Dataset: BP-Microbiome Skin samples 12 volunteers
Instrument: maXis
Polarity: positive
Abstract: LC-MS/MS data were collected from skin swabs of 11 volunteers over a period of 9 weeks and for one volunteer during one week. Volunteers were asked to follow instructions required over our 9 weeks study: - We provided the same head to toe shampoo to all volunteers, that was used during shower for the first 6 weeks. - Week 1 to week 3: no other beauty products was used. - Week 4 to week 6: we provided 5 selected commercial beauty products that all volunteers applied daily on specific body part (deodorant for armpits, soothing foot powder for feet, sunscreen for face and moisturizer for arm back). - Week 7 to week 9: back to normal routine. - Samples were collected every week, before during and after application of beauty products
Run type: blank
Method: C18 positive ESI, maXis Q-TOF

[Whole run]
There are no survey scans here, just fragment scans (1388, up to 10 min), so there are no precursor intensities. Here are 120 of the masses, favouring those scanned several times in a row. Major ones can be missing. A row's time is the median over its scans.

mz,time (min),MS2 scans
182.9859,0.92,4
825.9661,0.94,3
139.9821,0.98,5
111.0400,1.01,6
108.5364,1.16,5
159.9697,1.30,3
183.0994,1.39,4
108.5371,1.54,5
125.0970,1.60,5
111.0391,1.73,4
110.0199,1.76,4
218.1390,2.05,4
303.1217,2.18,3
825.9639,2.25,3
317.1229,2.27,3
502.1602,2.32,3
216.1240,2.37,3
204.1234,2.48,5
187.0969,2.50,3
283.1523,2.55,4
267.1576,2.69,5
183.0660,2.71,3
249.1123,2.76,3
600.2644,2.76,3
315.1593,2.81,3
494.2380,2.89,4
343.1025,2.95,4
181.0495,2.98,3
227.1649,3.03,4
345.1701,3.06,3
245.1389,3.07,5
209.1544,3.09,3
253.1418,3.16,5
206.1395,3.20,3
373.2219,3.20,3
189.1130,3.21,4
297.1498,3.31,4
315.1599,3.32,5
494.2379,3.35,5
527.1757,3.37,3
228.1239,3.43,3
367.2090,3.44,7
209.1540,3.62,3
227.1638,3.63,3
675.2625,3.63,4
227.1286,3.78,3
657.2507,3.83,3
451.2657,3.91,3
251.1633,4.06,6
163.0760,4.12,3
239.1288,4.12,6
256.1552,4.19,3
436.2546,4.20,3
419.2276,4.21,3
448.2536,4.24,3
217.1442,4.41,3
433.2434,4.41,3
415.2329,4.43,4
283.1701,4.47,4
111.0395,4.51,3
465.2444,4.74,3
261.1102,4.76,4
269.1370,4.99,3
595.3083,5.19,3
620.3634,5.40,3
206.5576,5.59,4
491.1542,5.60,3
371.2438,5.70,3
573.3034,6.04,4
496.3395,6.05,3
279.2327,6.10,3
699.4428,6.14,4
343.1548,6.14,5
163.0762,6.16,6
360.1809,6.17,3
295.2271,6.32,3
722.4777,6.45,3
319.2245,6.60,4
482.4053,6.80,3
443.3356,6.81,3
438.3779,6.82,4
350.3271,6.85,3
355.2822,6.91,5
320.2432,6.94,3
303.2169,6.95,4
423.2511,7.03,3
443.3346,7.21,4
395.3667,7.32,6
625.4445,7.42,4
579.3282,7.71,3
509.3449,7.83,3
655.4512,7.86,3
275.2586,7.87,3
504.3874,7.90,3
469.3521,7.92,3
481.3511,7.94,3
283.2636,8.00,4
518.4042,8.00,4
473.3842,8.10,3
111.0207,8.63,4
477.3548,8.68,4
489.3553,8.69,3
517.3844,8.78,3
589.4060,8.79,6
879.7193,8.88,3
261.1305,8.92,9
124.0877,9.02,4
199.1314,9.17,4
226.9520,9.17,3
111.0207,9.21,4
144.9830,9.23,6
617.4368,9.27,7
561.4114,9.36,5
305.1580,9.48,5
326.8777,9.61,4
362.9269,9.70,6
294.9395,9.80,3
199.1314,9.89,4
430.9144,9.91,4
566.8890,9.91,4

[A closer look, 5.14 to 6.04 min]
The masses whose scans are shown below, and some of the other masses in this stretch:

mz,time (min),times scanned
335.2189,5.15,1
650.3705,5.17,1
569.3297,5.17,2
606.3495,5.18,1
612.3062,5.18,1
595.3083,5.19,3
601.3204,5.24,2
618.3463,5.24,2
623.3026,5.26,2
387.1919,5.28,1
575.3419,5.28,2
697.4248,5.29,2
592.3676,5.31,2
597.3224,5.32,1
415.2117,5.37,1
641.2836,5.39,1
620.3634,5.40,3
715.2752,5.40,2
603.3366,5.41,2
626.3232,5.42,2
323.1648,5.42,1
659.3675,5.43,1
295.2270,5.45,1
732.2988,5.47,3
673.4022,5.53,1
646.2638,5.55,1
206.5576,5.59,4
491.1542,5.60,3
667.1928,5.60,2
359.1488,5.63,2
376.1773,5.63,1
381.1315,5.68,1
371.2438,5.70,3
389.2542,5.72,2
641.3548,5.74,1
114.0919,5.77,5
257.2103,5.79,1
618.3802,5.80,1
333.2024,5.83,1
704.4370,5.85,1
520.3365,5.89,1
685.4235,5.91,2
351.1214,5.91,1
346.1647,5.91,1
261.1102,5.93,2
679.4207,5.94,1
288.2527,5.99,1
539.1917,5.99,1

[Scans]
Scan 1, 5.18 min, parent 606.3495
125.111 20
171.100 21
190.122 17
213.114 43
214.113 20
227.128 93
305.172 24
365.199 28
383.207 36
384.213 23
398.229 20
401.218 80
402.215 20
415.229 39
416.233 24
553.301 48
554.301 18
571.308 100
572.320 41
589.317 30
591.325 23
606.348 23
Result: Composition C29H52NO12+; not identified further. Likely class: Glycerolipids.
Annotated peaks:
- m/z 171.100 C9H15O3+
- m/z 190.122 C12H16NO+
- m/z 227.128 C12H19O4+
- m/z 305.172 C18H25O4+
- m/z 383.207 C20H31O7+
- m/z 401.218 C20H33O8+
- m/z 402.215 C19H32NO8+
- m/z 415.229 C21H35O8+
- m/z 553.301 C29H45O10+ (loss of 2 H2O + NH3)
- m/z 571.308 C29H47O11+ (loss of H2O + NH3)
- m/z 589.317 C29H49O12+ (loss of NH3)
- m/z 606.348 precursor

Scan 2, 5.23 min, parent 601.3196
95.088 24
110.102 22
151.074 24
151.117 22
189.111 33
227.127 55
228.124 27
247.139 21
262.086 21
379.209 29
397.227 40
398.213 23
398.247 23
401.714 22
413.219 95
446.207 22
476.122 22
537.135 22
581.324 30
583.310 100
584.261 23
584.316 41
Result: Mass differences fit H2O to 583.310. No confident formula. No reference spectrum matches.

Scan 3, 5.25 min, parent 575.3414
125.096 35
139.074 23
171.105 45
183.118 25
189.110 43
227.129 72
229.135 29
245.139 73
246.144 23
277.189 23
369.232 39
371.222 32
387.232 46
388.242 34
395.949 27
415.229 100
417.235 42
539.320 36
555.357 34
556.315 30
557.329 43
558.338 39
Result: C29H51O11+; most likely C29H50O11 as [M+H]+. No structure assigned. Likely class: Glycerolipids. This scan alone may not settle the call.
Annotated peaks:
- m/z 125.096 C8H13O+
- m/z 139.074 C8H11O2+
- m/z 183.118 C14H15+
- m/z 189.110 C9H17O4+
- m/z 227.129 C12H19O4+
- m/z 245.139 C12H21O5+
- m/z 415.229 C21H35O8+
- m/z 417.235 C17H37O11+
- m/z 539.320 C29H47O9+ (loss of 2 H2O)
- m/z 557.329 C29H49O10+ (loss of H2O)

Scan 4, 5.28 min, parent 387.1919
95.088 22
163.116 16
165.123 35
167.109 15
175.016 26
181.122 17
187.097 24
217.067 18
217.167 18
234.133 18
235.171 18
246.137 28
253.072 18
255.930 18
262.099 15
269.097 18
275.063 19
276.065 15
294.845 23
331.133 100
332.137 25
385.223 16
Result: Best ion formula, uncertain: C21H27N2O5+. This scan alone may not settle the call. Some main peaks are unassigned, so the spectrum may be mixed.

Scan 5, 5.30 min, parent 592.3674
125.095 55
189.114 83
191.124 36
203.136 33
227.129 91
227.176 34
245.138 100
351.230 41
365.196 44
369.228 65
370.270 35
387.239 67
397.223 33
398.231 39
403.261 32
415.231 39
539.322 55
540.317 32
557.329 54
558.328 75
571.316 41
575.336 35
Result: Elutes with scan 3, and together they fit one molecule, C29H50O11, as [M+H]+ there and [M+NH4]+ here. That would make the ion C29H54NO11+.
Annotated peaks:
- m/z 125.095 C8H13O+
- m/z 227.129 C12H19O4+
- m/z 245.138 C12H21O5+
- m/z 369.228 C20H33O6+
- m/z 387.239 C20H35O7+
- m/z 415.231 C21H35O8+
- m/z 539.322 C29H47O9+ (loss of 2 H2O + NH3)
- m/z 540.317 C28H46NO9+
- m/z 557.329 C29H49O10+ (loss of H2O + NH3)
- m/z 558.328 C28H48NO10+

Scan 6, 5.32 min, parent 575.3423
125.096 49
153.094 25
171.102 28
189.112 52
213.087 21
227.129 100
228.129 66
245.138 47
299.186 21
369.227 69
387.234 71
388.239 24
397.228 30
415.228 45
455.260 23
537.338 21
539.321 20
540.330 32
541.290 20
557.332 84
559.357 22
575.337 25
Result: C29H51O11+; most likely C29H50O11 as [M+H]+. No structure assigned. Likely class: Glycerolipids. This scan alone may not settle the call.
Annotated peaks:
- m/z 125.096 C8H13O+
- m/z 171.102 C9H15O3+
- m/z 189.112 C9H17O4+
- m/z 227.129 C12H19O4+
- m/z 245.138 C12H21O5+
- m/z 299.186 C16H27O5+
- m/z 369.227 C20H33O6+
- m/z 387.234 C20H35O7+
- m/z 415.228 C21H35O8+
- m/z 455.260 C24H39O8+
- m/z 539.321 C29H47O9+ (loss of 2 H2O)
- m/z 557.332 C29H49O10+ (loss of H2O)
- m/z 575.337 precursor

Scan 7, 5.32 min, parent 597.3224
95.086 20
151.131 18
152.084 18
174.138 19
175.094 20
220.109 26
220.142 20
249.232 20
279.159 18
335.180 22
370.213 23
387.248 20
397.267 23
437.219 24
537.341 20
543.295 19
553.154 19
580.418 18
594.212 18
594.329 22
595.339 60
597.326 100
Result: Comes out with scan 3, and the two masses fit one molecule, C29H50O11, as [M+H]+ there and [M+Na]+ here. The ion is then C29H50NaO11+.

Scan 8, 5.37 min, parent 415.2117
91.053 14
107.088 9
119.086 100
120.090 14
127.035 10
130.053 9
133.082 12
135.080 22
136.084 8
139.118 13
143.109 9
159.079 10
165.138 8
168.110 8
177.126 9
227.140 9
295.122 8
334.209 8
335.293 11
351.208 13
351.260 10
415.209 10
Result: Composition C24H31O6+; not identified further.
Annotated peaks:
- m/z 91.053 C7H7+
- m/z 119.086 C9H11+
- m/z 135.080 C9H11O+
- m/z 177.126 C12H17O+
- m/z 415.209 precursor

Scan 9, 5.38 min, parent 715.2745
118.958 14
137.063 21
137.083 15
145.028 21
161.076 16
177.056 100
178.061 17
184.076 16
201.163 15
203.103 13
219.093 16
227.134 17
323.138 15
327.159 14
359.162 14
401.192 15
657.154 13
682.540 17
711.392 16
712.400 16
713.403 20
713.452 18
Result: Composition C40H43O12+; not identified further. This scan alone may not settle the call. Some main peaks are unassigned, so the spectrum may be mixed.

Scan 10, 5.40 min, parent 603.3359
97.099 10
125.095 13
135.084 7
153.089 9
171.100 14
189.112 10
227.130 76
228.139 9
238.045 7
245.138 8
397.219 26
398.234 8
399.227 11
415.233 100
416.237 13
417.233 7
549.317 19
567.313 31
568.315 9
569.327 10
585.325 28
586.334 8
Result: Best ion formula, uncertain: C30H51O12+.
Annotated peaks:
- m/z 125.095 C8H13O+
- m/z 153.089 C9H13O2+
- m/z 189.112 C9H17O4+
- m/z 227.130 C12H19O4+
- m/z 245.138 C12H21O5+
- m/z 397.219 C21H33O7+
- m/z 415.233 C21H35O8+
- m/z 417.233 C17H37O11+
- m/z 567.313 C30H47O10+ (loss of 2 H2O)
- m/z 585.325 C30H49O11+ (loss of H2O)

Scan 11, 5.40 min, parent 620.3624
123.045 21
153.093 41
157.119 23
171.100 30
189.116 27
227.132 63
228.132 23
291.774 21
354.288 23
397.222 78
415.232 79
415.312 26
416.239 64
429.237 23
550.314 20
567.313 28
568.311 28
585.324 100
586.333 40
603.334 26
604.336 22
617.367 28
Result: Best ion formula, uncertain: C30H54NO12+. This ion alone may not settle the call.
Annotated peaks:
- m/z 123.045 C7H7O2+
- m/z 397.222 C21H33O7+
- m/z 415.232 C21H35O8+
- m/z 567.313 C30H47O10+ (loss of 2 H2O + NH3)
- m/z 568.311 C29H46NO10+
- m/z 585.324 C30H49O11+ (loss of H2O + NH3)
- m/z 603.334 C30H51O12+ (loss of NH3)
- m/z 604.336 C29H50NO12+ (loss of CH4)

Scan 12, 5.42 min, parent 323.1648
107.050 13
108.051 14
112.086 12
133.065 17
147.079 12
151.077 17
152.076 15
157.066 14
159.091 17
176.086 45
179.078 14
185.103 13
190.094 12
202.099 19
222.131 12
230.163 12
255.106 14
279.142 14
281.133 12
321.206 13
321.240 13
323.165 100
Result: Composition C21H23O3+; not identified further. This scan alone may not settle the call. Some main peaks are unassigned, so the spectrum may be mixed.

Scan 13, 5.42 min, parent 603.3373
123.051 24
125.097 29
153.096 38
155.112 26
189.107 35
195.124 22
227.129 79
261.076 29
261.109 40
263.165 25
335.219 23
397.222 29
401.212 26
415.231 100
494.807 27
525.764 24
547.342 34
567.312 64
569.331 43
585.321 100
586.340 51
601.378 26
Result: Best ion formula, uncertain: C30H51O12+. This scan alone may not settle the call.

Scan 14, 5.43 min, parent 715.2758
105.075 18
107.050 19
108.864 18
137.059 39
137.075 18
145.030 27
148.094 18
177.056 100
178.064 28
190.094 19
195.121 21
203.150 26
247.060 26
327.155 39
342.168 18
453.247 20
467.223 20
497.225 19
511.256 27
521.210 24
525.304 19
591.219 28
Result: C40H43O12+; most likely C40H42O12 as [M+H]+. No structure assigned.
Possible structures for C40H42O12 [M+H]+ (probability):
- 0.49 COc1cc(C=CC(=O)OCC(Cc2ccc(O)c(OC)c2)C(COC(=O)C=Cc2ccc(O)c(OC)c2)Cc2ccc(O)c(OC)c2)ccc1O
- 0.05 COc1ccc(C=CC(=O)OCC(Cc2ccc(O)c(OC)c2)C(COC(=O)C=Cc2ccc(O)c(OC)c2)Cc2ccc(O)c(OC)c2)cc1O
- 0.46 something else
Annotated peaks:
- m/z 107.050 C7H7O+
- m/z 137.059 C8H9O2+
- m/z 177.056 C10H9O3+
- m/z 195.121 C8H19O5+
- m/z 247.060 C13H11O5+
- m/z 521.210 C37H29O3+
- m/z 591.219 C33H35O10+

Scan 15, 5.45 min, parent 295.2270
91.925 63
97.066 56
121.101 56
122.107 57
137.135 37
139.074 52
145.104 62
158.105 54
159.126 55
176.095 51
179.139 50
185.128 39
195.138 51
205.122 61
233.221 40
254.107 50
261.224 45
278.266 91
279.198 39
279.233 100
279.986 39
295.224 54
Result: Best ion formula, uncertain: C18H31O3+. Some main peaks are unassigned, so the spectrum may be mixed.

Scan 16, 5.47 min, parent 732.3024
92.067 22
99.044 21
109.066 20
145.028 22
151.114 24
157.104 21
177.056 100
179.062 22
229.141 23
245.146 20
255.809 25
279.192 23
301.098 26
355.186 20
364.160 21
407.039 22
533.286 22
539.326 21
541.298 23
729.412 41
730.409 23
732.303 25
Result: Best ion formula, uncertain: C40H46NO12+. This ion alone may not settle the call.
Annotated peaks:
- m/z 99.044 C5H7O2+
- m/z 109.066 C7H9O+
- m/z 145.028 C9H5O2+
- m/z 177.056 C10H9O3+
- m/z 364.160 C15H26NO9+
- m/z 407.039 C21H11O9+
- m/z 533.286 C33H41O6+
- m/z 732.303 precursor

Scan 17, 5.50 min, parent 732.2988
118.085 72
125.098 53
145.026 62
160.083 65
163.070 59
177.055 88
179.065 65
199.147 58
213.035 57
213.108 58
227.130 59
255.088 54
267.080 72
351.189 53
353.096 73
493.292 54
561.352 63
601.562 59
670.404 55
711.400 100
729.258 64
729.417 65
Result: Best ion formula, uncertain: C40H46NO12+. This ion alone may not settle the call.

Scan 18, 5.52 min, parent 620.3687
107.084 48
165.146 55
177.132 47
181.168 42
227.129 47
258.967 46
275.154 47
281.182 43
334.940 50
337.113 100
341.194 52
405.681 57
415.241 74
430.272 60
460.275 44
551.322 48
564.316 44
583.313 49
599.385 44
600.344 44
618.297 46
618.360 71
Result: Best ion formula, uncertain: C30H54NO12+. This scan alone may not settle the call. Some main peaks are unassigned, so the spectrum may be mixed.

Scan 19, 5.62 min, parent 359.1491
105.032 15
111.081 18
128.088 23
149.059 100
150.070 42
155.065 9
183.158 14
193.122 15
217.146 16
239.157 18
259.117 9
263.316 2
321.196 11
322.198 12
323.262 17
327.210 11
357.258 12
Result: Best ion formula, uncertain: C20H23O6+.

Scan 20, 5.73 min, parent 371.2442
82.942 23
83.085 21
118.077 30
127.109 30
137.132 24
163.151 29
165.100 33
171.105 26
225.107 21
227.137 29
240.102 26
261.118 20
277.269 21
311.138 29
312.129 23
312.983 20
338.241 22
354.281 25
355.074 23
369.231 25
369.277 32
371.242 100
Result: Small ions: 137.132 C10H17+, 83.085 C6H11+. No confident formula. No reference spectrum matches.

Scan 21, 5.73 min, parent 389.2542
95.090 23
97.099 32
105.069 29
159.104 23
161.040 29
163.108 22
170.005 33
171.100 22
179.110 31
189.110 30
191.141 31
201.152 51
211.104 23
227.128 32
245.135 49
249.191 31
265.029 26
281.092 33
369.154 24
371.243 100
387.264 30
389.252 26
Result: Best ion formula, uncertain: C20H37O7+. This ion alone may not settle the call. Some main peaks are unassigned, so the spectrum may be mixed.

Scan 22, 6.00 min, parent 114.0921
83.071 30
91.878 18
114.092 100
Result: Best ion formula, uncertain: C6H12NO+. This scan alone may not settle the call.

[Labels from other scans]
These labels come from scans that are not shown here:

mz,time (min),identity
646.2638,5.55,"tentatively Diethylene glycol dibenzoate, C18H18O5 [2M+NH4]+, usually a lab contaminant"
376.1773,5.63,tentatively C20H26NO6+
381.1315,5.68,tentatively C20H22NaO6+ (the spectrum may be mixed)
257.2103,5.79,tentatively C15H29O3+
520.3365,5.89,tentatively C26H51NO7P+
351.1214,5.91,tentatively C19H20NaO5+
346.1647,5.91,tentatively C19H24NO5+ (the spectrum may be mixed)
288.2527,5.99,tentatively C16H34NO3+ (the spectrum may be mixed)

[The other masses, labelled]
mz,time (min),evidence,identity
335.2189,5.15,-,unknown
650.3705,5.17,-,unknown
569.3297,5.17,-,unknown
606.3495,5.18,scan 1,C29H52NO12+
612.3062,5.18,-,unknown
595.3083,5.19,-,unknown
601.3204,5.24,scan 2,unknown
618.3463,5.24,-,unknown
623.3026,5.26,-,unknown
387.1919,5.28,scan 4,tentatively C21H27N2O5+ (the spectrum may be mixed)
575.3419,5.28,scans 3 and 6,probably C29H50O11 [M+H]+
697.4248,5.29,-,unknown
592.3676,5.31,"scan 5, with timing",probably [M+NH4]+ of the molecule that gives 575.3419 (C29H50O11)
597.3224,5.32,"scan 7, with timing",probably [M+Na]+ of the molecule that gives 575.3419 (C29H50O11)
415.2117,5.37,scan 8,C24H31O6+
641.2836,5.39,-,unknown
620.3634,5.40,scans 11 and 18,tentatively C30H54NO12+
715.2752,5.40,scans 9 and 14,probably C40H42O12 [M+H]+
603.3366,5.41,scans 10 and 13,tentatively C30H51O12+
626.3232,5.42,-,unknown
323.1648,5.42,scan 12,probably C21H23O3+ (the spectrum may be mixed)
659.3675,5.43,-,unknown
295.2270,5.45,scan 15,tentatively C18H31O3+ (the spectrum may be mixed)
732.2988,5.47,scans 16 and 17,tentatively C40H46NO12+
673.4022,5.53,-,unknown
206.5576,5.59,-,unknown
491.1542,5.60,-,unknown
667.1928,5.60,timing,"probably [2M+K]+ of the molecule that gives 646.2638 (tentatively Diethylene glycol dibenzoate), usually a lab contaminant"
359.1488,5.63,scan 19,tentatively C20H23O6+
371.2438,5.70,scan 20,unknown
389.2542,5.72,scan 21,tentatively C20H37O7+ (the spectrum may be mixed)
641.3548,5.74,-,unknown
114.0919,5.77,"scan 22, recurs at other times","tentatively C6H12NO+ (perhaps background, or a peak's tail)"
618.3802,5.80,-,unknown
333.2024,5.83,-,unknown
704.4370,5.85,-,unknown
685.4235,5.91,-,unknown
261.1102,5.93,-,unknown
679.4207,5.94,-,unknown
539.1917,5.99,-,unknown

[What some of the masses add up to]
- At 5.28 min, 3 masses probably come from one molecule, C29H50O11: 575.3419 [M+H]+, 597.3224 [M+Na]+ and 592.3676 [M+NH4]+.
- At 5.55 min, 2 masses probably come from one molecule, tentatively Diethylene glycol dibenzoate (C18H18O5), usually a lab contaminant: 646.2638 [2M+NH4]+ and 667.1928 [2M+K]+.